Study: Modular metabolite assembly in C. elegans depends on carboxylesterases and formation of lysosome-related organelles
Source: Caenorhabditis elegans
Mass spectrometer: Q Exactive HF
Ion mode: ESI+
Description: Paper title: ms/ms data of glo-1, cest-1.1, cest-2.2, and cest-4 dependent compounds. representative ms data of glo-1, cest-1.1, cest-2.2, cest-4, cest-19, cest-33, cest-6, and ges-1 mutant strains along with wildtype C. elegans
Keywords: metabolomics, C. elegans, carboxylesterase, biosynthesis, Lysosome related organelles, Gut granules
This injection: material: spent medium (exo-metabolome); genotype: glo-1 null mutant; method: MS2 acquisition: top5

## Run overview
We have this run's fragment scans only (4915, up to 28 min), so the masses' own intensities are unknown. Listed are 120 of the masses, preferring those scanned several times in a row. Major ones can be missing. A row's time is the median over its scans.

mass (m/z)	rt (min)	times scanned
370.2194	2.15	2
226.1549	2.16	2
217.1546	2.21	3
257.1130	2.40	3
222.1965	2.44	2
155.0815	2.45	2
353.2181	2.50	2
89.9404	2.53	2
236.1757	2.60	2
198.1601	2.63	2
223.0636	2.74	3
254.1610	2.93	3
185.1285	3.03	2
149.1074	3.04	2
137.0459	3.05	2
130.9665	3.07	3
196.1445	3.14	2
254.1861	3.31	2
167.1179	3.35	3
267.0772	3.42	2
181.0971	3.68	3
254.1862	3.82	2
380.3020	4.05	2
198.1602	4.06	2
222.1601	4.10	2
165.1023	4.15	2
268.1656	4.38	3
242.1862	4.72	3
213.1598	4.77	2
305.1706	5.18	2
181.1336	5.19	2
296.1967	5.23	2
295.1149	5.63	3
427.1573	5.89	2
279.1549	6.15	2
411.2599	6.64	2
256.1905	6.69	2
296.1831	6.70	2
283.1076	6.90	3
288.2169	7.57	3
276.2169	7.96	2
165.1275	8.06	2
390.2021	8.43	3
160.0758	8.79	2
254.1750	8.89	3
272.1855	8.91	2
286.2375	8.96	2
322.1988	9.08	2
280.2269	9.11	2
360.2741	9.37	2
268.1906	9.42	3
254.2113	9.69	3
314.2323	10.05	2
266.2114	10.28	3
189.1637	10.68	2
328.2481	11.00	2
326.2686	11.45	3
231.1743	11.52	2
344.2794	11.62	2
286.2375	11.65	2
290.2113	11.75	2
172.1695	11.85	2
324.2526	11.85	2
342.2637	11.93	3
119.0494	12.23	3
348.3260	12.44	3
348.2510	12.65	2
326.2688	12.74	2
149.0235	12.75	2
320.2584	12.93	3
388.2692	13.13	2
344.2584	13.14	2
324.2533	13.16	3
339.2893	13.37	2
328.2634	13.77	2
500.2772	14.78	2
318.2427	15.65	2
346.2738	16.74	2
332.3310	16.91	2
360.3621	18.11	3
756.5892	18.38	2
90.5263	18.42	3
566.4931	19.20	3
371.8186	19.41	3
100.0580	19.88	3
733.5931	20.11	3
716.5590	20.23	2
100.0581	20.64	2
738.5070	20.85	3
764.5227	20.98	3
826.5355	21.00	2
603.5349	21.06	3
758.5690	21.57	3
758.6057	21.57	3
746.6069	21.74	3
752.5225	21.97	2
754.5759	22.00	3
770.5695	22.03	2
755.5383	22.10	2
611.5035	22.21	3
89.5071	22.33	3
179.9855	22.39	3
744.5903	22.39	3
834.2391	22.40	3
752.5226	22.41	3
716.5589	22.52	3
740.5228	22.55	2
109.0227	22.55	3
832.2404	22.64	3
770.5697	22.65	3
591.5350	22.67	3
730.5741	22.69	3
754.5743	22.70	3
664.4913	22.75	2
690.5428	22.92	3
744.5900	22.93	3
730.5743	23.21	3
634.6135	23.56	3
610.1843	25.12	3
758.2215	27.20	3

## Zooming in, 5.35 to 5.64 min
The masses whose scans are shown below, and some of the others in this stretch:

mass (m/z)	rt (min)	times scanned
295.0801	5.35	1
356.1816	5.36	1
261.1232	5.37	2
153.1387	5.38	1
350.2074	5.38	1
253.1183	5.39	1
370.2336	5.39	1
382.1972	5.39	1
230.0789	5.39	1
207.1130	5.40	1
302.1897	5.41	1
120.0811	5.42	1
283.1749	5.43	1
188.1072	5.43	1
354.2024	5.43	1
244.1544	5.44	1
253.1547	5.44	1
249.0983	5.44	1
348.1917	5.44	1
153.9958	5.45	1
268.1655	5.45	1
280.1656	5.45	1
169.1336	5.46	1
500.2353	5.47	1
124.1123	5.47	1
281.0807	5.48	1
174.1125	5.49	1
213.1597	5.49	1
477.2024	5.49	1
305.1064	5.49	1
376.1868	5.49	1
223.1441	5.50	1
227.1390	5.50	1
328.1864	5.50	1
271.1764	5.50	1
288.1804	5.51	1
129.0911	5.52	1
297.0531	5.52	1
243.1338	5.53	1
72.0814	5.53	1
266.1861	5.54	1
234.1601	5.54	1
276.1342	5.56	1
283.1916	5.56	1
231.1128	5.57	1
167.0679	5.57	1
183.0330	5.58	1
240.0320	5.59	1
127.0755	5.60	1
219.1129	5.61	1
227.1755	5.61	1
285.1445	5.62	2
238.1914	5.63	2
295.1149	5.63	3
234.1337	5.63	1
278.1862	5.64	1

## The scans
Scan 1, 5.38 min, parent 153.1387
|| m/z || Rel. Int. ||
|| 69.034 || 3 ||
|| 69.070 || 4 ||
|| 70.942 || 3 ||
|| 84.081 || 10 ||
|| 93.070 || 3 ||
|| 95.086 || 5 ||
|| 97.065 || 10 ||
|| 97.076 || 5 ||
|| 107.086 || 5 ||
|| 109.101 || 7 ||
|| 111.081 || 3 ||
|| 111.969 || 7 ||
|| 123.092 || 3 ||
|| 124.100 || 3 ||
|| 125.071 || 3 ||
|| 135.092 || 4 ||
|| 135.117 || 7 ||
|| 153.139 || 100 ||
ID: Best ion formula, uncertain: C9H17N2+. (p = 0.88).
Peak assignments: 69.070 C5H9+ (loss of C4H8N2); 84.081 C5H10N+ (loss of C4H7N); 93.070 C7H9+ (loss of C2H8N2); 95.086 C7H11+ (loss of C2H6N2); 97.076 C5H9N2+ (loss of C4H8); 107.086 C8H11+ (loss of CH6N2); 109.101 C8H13+ (loss of CH4N2); 123.092 C7H11N2+ (loss of C2H6); 153.139 precursor

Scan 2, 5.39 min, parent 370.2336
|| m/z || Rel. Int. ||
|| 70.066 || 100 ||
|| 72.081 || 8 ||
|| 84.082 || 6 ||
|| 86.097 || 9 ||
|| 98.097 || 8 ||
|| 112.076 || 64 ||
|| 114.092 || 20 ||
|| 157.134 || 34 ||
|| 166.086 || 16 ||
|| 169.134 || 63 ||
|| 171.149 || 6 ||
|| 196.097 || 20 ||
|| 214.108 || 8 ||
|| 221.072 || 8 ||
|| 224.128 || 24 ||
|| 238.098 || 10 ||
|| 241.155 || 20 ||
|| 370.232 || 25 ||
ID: Best ion formula, uncertain: C18H32N3O5+. (p = 0.63).
Peak assignments: 70.066 C4H8N+; 72.081 C4H10N+; 84.082 C5H10N+; 86.097 C5H12N+; 98.097 C6H12N+; 112.076 C6H10NO+; 114.092 C6H12NO+; 157.134 C8H17N2O+; 166.086 C9H12NO2+; 169.134 C9H17N2O+; 171.149 C9H19N2O+; 196.097 C10H14NO3+; 214.108 C10H16NO4+; 224.128 C12H18NO3+; 241.155 C12H21N2O3+; 370.232 precursor

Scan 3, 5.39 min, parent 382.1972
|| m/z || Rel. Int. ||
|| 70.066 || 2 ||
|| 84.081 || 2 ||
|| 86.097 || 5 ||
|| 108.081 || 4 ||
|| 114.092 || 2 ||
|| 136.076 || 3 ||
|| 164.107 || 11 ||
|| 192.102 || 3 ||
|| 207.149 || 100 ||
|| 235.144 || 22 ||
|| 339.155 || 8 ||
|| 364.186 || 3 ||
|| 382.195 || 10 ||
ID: Best ion formula, uncertain: C18H28N3O6+. (p = 0.69).
Peak assignments: 86.097 C5H12N+; 108.081 C7H10N+; 164.107 C10H14NO+; 207.149 C12H19N2O+; 235.144 C13H19N2O2+; 382.195 precursor

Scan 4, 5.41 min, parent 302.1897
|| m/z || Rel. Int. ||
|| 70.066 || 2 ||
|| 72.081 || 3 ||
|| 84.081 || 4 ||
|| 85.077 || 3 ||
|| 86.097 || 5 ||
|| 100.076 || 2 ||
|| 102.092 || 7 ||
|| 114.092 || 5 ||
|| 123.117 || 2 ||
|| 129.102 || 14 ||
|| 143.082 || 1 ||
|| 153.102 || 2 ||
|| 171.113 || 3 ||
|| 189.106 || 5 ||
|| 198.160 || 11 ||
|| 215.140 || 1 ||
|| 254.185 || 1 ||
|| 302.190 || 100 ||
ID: Best ion formula, uncertain: C14H28N3O2S+. (p = 0.60).
Peak assignments: 70.066 C4H8N+; 72.081 C4H10N+; 84.081 C5H10N+; 85.077 C4H9N2+; 86.097 C5H12N+; 100.076 C5H10NO+; 102.092 C5H12NO+; 114.092 C6H12NO+; 123.117 C9H15+; 129.102 C6H13N2O+; 143.082 C6H11N2O2+; 153.102 C8H13N2O+; 171.113 C8H15N2O2+; 189.106 C8H17N2OS+; 198.160 C10H20N3O+; 302.190 precursor

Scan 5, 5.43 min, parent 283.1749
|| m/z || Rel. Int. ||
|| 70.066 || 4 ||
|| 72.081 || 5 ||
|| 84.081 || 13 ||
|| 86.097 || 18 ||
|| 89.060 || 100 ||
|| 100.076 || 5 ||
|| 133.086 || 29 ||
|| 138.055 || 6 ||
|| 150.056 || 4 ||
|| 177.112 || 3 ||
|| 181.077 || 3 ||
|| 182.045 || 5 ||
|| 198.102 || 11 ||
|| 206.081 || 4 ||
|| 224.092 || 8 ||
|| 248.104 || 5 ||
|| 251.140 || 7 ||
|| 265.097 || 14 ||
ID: Low-mass fragments fit 138.055 C7H8NO2+, 133.086 C6H13O3+, 89.060 C4H9O2+, 86.097 C5H12N+, 84.081 C5H10N+, 72.081 C4H10N+. Often a marker: 133.086 (polyethylene glycol unit), 89.060 (polyethylene glycol unit), 86.097 (leucine or isoleucine immonium); isomers are possible. No confident formula. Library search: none.

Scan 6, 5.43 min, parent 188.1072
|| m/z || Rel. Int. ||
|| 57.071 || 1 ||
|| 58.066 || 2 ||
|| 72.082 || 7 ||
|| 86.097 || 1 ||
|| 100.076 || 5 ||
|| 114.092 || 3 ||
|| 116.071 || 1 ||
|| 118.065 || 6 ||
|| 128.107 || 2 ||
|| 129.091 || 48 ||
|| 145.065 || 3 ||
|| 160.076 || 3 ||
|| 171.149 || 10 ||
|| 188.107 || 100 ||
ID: Best ion formula, uncertain: C12H14NO+. The call may need more than this one scan.

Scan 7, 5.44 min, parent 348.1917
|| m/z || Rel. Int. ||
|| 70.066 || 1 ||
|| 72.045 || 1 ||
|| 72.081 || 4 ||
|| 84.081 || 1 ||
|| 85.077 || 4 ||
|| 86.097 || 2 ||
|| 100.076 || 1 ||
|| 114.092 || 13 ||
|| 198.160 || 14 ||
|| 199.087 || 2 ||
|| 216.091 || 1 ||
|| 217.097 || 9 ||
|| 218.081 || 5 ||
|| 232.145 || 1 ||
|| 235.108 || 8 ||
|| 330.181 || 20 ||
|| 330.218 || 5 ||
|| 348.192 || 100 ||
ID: Best ion formula, uncertain: C18H26N3O4+. (p = 0.63).
Peak assignments: 70.066 C4H8N+; 72.045 C3H6NO+; 72.081 C4H10N+; 84.081 C5H10N+; 85.077 C4H9N2+; 86.097 C5H12N+; 100.076 C5H10NO+; 114.092 C6H12NO+; 198.160 C10H20N3O+; 199.087 C12H11N2O+; 217.097 C12H13N2O2+; 218.081 C12H12NO3+; 232.145 C13H18N3O+; 235.108 C12H15N2O3+; 348.192 precursor

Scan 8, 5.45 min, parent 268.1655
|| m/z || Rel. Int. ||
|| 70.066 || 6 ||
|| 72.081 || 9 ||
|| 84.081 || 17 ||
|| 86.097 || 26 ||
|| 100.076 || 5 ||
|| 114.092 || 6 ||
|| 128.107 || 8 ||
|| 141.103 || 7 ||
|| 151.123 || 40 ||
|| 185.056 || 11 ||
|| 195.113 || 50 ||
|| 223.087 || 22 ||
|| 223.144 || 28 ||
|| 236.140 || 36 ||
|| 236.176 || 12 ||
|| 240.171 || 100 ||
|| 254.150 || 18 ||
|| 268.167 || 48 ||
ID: Ion C13H22N3O3+, likely [M+H]+ of C13H21N3O3; structure open. (p = 0.81). Likely class: Carboxylic acids and derivatives.
Peak assignments: 70.066 C4H8N+; 72.081 C4H10N+; 84.081 C5H10N+; 86.097 C5H12N+; 100.076 C5H10NO+; 114.092 C6H12NO+; 128.107 C7H14NO+; 141.103 C7H13N2O+; 151.123 C9H15N2+; 195.113 C10H15N2O2+ (loss of C3H7NO); 223.144 C12H19N2O2+ (loss of CH3NO); 236.140 C12H18N3O2+ (loss of CH4O); 240.171 C12H22N3O2+ (loss of CO); 268.167 precursor

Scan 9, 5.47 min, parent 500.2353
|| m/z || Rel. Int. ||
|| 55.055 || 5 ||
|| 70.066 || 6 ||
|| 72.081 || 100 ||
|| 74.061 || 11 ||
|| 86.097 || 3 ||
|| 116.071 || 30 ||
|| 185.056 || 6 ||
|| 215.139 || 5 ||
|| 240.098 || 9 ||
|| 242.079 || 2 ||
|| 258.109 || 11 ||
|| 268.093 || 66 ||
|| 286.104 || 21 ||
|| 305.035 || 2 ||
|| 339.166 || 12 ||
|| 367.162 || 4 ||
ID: Best ion formula, uncertain: C21H34N5O9+. (p = 0.69).
Peak assignments: 55.055 C4H7+; 70.066 C4H8N+; 72.081 C4H10N+; 74.061 C3H8NO+; 116.071 C5H10NO2+; 185.056 C7H9N2O4+; 215.139 C10H19N2O3+; 240.098 C10H14N3O4+; 258.109 C10H16N3O5+; 286.104 C11H16N3O6+; 339.166 C14H27O9+; 367.162 C16H23N4O6+

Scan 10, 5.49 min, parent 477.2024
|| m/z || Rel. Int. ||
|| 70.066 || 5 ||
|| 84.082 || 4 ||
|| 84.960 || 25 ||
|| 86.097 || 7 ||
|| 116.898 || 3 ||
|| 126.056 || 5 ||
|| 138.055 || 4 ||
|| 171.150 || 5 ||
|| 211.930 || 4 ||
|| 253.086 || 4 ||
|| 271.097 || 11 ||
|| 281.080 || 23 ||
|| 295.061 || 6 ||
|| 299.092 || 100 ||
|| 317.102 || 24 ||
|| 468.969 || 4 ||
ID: Low-mass fragments fit 171.150 C9H19N2O+, 86.097 C5H12N+. No confident formula. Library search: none.

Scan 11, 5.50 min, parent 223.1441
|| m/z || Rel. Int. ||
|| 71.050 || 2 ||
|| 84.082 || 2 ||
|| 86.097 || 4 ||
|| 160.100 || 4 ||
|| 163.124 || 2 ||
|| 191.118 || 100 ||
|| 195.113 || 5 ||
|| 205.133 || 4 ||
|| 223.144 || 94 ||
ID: Best ion formula, uncertain: C12H19N2O2+. (p = 0.82).
Peak assignments: 86.097 C5H12N+; 191.118 C11H15N2O+ (loss of CH4O); 195.113 C10H15N2O2+ (loss of C2H4); 223.144 precursor

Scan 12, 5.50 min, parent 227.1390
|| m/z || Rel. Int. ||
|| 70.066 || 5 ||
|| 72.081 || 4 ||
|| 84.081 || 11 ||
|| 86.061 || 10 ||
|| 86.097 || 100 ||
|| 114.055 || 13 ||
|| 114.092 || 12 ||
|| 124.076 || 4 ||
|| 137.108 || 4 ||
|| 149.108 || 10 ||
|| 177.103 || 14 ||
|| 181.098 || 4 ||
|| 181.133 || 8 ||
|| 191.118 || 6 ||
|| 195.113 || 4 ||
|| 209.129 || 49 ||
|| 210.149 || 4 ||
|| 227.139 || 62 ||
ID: Ion C11H19N2O3+, likely [M+H]+ of C11H18N2O3; structure open. (p = 0.93). Likely class: Carboxylic acids and derivatives.
Structure candidates for C11H18N2O3 [M+H]+, most likely first: CC(C)CC1NC(=O)C2C(O)CCN2C1=O, p=7%; cyclo(L-Leu-L-4-Hyp), CC(C)CC1NC(=O)C2CC(O)CN2C1=O, p=6%; CC(C)CC1N=C(O)C2CCC(O)N2C1=O, p=4%; none of these, p=83%
Peak assignments: 70.066 C4H8N+; 72.081 C4H10N+; 84.081 C5H10N+; 86.061 C4H8NO+; 86.097 C5H12N+; 114.055 C5H8NO2+; 114.092 C6H12NO+; 124.076 C7H10NO+; 149.108 C9H13N2+ (loss of C2H6O3); 177.103 C10H13N2O+; 181.133 C10H17N2O+ (loss of CH2O2); 191.118 C11H15N2O+ (loss of 2 H2O); 195.113 C10H15N2O2+ (loss of CH4O); 209.129 C11H17N2O2+ (loss of H2O); 227.139 precursor

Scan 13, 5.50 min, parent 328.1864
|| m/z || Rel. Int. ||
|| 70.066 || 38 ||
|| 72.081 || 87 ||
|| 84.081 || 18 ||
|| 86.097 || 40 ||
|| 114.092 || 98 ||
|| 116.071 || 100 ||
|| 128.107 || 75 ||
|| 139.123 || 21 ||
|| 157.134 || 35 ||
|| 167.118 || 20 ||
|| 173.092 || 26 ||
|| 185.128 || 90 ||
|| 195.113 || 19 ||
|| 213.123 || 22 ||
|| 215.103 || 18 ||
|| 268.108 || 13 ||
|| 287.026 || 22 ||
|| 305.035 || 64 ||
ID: Best ion formula, uncertain: C15H26N3O5+. (p = 0.57).
Peak assignments: 70.066 C4H8N+; 72.081 C4H10N+; 84.081 C5H10N+; 86.097 C5H12N+; 114.092 C6H12NO+; 116.071 C5H10NO2+; 128.107 C7H14NO+; 139.123 C8H15N2+; 157.134 C8H17N2O+; 167.118 C9H15N2O+; 173.092 C7H13N2O3+; 185.128 C9H17N2O2+; 195.113 C10H15N2O2+; 215.103 C9H15N2O4+

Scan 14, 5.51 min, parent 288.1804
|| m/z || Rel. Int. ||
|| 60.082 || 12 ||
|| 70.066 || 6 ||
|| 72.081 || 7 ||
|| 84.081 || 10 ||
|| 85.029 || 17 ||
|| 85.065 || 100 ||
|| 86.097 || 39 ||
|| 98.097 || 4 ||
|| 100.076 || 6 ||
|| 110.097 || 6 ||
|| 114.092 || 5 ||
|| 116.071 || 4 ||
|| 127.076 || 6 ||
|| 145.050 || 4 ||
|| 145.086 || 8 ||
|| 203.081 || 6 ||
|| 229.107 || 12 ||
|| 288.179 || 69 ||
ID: Ranked ion formulas (unconfirmed): C14H26NO5+, score 0.81. If right, neutral C14H25NO5, [M+H]+. If C14H26NO5+: peaks explained: 145.086 C7H13O3+, 145.050 C6H9O4+, 127.076 C7H11O2+, 114.092 C6H12NO+, 110.097 C7H12N+, 100.076 C5H10NO+, 98.097 C6H12N+, 86.097 C5H12N+, 85.065 C5H9O+, 85.029 C4H5O2+, 84.081 C5H10N+, 72.081 C4H10N+, 70.066 C4H8N+, 60.082 C3H10N+. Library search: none.

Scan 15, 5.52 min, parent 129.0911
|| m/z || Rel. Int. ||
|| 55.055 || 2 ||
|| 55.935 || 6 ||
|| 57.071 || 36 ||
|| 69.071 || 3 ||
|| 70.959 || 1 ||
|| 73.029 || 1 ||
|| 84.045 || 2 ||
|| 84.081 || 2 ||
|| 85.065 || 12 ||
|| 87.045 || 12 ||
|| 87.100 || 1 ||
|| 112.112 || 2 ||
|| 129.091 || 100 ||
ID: Composition C7H13O2+; not identified further. (p = 0.99).
Structure candidates for C7H14O3 [M+H-H2O]+, most likely first: 2-hydroxyethyl 3-methylbutanoate, CC(C)CC(=O)OCCO, p=18%; none of these, p=82%
Peak assignments: 55.055 C4H7+ (loss of C3H6O2); 57.071 C4H9+ (loss of C3H4O2); 69.071 C5H9+ (loss of C2H4O2); 85.065 C5H9O+ (loss of C2H4O); 87.045 C4H7O2+ (loss of C3H6); 129.091 precursor

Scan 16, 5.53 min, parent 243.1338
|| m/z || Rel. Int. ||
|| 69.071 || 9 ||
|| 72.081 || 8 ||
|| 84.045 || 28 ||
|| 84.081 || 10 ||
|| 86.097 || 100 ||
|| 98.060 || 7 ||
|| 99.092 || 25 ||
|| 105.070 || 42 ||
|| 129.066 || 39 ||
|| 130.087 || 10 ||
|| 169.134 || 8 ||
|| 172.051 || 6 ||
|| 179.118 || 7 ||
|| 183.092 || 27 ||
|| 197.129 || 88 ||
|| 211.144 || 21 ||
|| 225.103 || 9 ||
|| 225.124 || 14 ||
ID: Ion C11H19N2O4+, likely [M+H]+ of C11H18N2O4; structure open. (p = 0.84).
Peak assignments: 69.071 C5H9+; 72.081 C4H10N+; 84.045 C4H6NO+; 84.081 C5H10N+; 86.097 C5H12N+; 98.060 C5H8NO+; 99.092 C5H11N2+; 105.070 C8H9+; 129.066 C5H9N2O2+; 130.087 C6H12NO2+; 169.134 C9H17N2O+ (loss of C2H2O3); 179.118 C10H15N2O+ (loss of CH2O2 + H2O); 197.129 C10H17N2O2+ (loss of CH2O2); 225.124 C11H17N2O3+ (loss of H2O)

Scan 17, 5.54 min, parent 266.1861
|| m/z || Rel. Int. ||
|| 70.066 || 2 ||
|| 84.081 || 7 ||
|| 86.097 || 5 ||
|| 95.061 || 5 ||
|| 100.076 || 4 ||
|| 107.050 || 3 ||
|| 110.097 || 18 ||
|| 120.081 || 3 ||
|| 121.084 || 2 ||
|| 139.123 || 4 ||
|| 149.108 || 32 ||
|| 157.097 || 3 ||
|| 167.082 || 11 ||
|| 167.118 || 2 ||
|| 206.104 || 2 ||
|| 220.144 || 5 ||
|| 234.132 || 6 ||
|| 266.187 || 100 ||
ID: Precursor loses C2H6O to 220.144. Low-mass fragments fit 167.118 C9H15N2O+, 167.082 C8H11N2O2+, 149.108 C9H13N2+, 120.081 C8H10N+, 110.097 C7H12N+, 107.050 C7H7O+, 100.076 C5H10NO+, 95.061 C5H7N2+, 86.097 C5H12N+, 84.081 C5H10N+, 70.066 C4H8N+. Often a marker: 84.081 (lysine or pipecolate immonium); isomers are possible. Ranked ion formulas (unconfirmed): C14H24N3O2+, score 0.50. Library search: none.

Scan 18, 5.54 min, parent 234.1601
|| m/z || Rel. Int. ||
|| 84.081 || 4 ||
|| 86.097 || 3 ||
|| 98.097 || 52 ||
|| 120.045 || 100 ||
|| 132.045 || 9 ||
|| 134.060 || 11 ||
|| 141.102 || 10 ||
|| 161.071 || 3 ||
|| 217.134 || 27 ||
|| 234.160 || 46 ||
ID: Ion C13H20N3O+, likely [M+H]+ of C13H19N3O; structure open. (p = 0.92).
Peak assignments: 84.081 C5H10N+; 98.097 C6H12N+; 120.045 C7H6NO+; 132.045 C8H6NO+; 134.060 C8H8NO+; 141.102 C7H13N2O+ (loss of C6H7N); 217.134 C13H17N2O+ (loss of NH3); 234.160 precursor

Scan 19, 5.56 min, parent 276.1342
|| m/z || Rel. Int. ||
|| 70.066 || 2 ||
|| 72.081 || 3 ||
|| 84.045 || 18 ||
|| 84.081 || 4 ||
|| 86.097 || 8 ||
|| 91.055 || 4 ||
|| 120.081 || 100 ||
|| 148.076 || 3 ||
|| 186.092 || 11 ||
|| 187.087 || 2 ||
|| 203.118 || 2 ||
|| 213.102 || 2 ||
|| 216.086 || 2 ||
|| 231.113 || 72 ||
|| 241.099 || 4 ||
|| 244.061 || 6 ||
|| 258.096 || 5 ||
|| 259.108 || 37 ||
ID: Composition C14H18N3O3+; not identified further. (p = 1.00). Likely class: Carboxylic acids and derivatives.
Peak assignments: 84.045 C4H6NO+; 84.081 C5H10N+; 86.097 C5H12N+; 91.055 C7H7+; 120.081 C8H10N+; 186.092 C12H12NO+ (loss of C2H6N2O2); 231.113 C13H15N2O2+ (loss of CH3NO); 259.108 C14H15N2O3+ (loss of NH3)

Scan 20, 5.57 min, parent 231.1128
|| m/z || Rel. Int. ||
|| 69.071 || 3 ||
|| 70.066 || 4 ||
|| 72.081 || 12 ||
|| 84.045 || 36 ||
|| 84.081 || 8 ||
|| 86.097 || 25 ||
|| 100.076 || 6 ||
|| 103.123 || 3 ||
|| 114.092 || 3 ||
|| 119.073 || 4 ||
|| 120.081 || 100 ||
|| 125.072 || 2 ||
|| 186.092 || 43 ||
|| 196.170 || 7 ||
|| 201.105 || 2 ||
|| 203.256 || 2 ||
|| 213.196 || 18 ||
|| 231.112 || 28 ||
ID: Composition C13H15N2O2+; not identified further. (p = 1.00). Likely class: Carboxylic acids and derivatives.
Peak assignments: 72.081 C4H10N+; 84.045 C4H6NO+; 84.081 C5H10N+; 100.076 C5H10NO+; 120.081 C8H10N+; 186.092 C12H12NO+ (loss of CH3NO); 231.112 precursor

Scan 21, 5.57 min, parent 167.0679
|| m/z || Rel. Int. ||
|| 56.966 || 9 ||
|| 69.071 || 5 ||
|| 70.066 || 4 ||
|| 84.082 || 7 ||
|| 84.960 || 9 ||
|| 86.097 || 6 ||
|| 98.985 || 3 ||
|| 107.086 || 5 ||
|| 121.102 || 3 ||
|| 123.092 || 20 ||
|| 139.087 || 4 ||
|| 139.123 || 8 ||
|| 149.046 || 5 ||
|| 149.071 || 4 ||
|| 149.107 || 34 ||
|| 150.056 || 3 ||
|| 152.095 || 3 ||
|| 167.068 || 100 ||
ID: Low-mass fragments fit 69.071 C5H9+. No confident formula. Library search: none.

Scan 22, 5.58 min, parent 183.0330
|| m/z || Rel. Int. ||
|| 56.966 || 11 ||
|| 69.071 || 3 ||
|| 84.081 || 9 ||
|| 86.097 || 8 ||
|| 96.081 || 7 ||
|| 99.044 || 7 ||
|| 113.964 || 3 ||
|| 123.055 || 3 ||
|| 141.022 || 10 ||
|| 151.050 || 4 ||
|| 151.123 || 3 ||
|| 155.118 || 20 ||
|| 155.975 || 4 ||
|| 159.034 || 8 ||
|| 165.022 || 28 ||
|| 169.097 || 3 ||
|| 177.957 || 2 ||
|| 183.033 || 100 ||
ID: Precursor loses H2O to 165.022, C2H2O to 141.022. Low-mass fragments fit 123.055 C6H7N2O+. No confident formula. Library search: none.

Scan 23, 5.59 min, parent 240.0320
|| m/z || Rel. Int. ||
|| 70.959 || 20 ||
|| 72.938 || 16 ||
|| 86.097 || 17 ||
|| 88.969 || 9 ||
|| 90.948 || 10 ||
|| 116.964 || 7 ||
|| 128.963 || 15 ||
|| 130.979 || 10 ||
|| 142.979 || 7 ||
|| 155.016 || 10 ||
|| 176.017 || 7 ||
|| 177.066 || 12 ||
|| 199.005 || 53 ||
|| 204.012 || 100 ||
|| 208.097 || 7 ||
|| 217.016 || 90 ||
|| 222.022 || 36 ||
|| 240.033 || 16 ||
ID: Probably not a sample metabolite as such: iron adduct ion, FeC9H14NO3+. (p = 0.94)

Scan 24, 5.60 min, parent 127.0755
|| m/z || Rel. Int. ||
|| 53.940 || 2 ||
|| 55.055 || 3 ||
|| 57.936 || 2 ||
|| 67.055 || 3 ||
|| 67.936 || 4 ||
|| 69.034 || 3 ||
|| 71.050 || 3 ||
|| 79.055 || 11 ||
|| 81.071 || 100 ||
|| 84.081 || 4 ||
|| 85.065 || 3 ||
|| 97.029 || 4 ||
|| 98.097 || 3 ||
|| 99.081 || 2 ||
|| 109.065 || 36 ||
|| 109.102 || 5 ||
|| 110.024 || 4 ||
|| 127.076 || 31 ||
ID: Ion C7H11O2+, likely [M+H]+ of C7H10O2; structure open. (p = 0.93).
Structure candidates for C7H10O2 [M+H]+, most likely first: CC1CC(C)C(=O)C1=O, p=15%; 1-Cyclohexene-1-carboxylic acid, O=C(O)C1=CCCCC1, p=11%; 3,4-Dimethyl-1,2-cyclopentanedione, CC1CC(=O)C(=O)C1C, p=5%; 3-Methyl-1,2-cyclohexanedione, CC1CCCC(=O)C1=O, p=5%; 3,3-dimethylcyclopentane-1,2-dione, CC1(C)CCC(=O)C1=O, p=3%; none of these, p=61%
Peak assignments: 79.055 C6H7+ (loss of CH4O2); 81.071 C6H9+ (loss of CH2O2); 97.029 C5H5O2+ (loss of C2H6); 109.065 C7H9O+ (loss of H2O); 127.076 precursor

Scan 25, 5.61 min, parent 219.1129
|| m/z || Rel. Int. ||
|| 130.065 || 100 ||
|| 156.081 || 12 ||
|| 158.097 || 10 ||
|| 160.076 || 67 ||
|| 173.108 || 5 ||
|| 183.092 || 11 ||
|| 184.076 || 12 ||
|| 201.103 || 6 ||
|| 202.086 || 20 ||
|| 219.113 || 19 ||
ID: Ion C12H15N2O2+, likely [M+H]+ of C12H14N2O2; structure open. (p = 0.97).
Structure candidates for C12H14N2O2 [M+H]+, most likely first: 2-amino-4-(1H-indol-3-yl)butanoic acid, NC(CCc1c[nH]c2ccccc12)C(=O)O, p=12%; none of these, p=88%
Peak assignments: 130.065 C9H8N+ (loss of C3H7NO2); 156.081 C11H10N+ (loss of CH5NO2); 158.097 C11H12N+ (loss of CH3NO2); 160.076 C10H10NO+ (loss of C2H5NO); 173.108 C11H13N2+ (loss of CH2O2); 183.092 C12H11N2+ (loss of 2 H2O); 184.076 C12H10NO+ (loss of H2O + NH3); 201.103 C12H13N2O+ (loss of H2O); 202.086 C12H12NO2+ (loss of NH3); 219.113 precursor

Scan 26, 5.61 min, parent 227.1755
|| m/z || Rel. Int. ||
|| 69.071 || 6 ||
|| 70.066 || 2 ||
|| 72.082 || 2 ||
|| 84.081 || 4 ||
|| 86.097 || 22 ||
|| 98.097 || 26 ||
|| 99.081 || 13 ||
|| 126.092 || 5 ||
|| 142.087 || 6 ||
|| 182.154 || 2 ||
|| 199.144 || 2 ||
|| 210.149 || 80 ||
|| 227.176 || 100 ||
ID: Composition C12H23N2O2+; not identified further. (p = 0.98).
Peak assignments: 69.071 C5H9+; 84.081 C5H10N+; 86.097 C5H12N+; 98.097 C6H12N+; 99.081 C6H11O+; 126.092 C7H12NO+; 142.087 C7H12NO2+ (loss of C5H11N); 210.149 C12H20NO2+ (loss of NH3); 227.176 precursor

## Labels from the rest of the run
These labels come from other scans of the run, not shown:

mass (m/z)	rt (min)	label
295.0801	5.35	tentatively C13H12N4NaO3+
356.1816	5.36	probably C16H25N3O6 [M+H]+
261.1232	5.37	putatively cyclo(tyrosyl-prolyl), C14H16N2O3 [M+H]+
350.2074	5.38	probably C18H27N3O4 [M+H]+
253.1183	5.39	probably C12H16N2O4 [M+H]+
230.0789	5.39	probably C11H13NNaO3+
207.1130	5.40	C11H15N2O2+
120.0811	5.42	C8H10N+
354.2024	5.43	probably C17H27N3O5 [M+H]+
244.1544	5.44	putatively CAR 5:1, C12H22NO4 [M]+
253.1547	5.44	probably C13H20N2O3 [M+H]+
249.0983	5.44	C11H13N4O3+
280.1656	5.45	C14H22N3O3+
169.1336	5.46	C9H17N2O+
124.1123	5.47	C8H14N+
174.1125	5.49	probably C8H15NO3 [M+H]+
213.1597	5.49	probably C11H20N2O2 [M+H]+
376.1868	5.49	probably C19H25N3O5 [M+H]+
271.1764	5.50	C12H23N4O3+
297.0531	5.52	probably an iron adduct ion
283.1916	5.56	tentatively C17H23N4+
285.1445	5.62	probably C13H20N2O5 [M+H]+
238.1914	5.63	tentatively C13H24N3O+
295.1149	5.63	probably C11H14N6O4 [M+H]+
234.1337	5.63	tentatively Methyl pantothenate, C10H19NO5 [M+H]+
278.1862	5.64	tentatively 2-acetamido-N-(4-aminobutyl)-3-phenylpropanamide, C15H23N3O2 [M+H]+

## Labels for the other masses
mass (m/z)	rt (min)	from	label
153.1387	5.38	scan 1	tentatively C9H17N2+
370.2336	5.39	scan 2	tentatively C18H32N3O5+
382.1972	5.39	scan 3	tentatively C18H28N3O6+
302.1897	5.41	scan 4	tentatively C14H28N3O2S+
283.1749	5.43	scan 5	unknown
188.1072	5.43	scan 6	tentatively C12H14NO+
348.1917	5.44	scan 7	tentatively C18H26N3O4+
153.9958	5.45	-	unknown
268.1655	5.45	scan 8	probably C13H21N3O3 [M+H]+
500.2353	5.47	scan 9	tentatively C21H34N5O9+
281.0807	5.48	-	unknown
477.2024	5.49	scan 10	unknown
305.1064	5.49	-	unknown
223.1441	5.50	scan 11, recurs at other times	tentatively C12H19N2O2+ (perhaps background, or a peak's tail)
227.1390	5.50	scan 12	probably C11H18N2O3 [M+H]+
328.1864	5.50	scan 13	tentatively C15H26N3O5+
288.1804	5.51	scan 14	unknown
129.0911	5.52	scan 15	C7H13O2+
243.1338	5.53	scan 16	probably C11H18N2O4 [M+H]+
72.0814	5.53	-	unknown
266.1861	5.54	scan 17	unknown
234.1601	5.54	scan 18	probably C13H19N3O [M+H]+
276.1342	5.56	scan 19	C14H18N3O3+
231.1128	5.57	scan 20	C13H15N2O2+
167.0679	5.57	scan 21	unknown
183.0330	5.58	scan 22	unknown
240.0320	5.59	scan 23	probably an iron adduct ion
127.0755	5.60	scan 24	probably C7H10O2 [M+H]+
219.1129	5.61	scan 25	probably C12H14N2O2 [M+H]+
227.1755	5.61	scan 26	C12H23N2O2+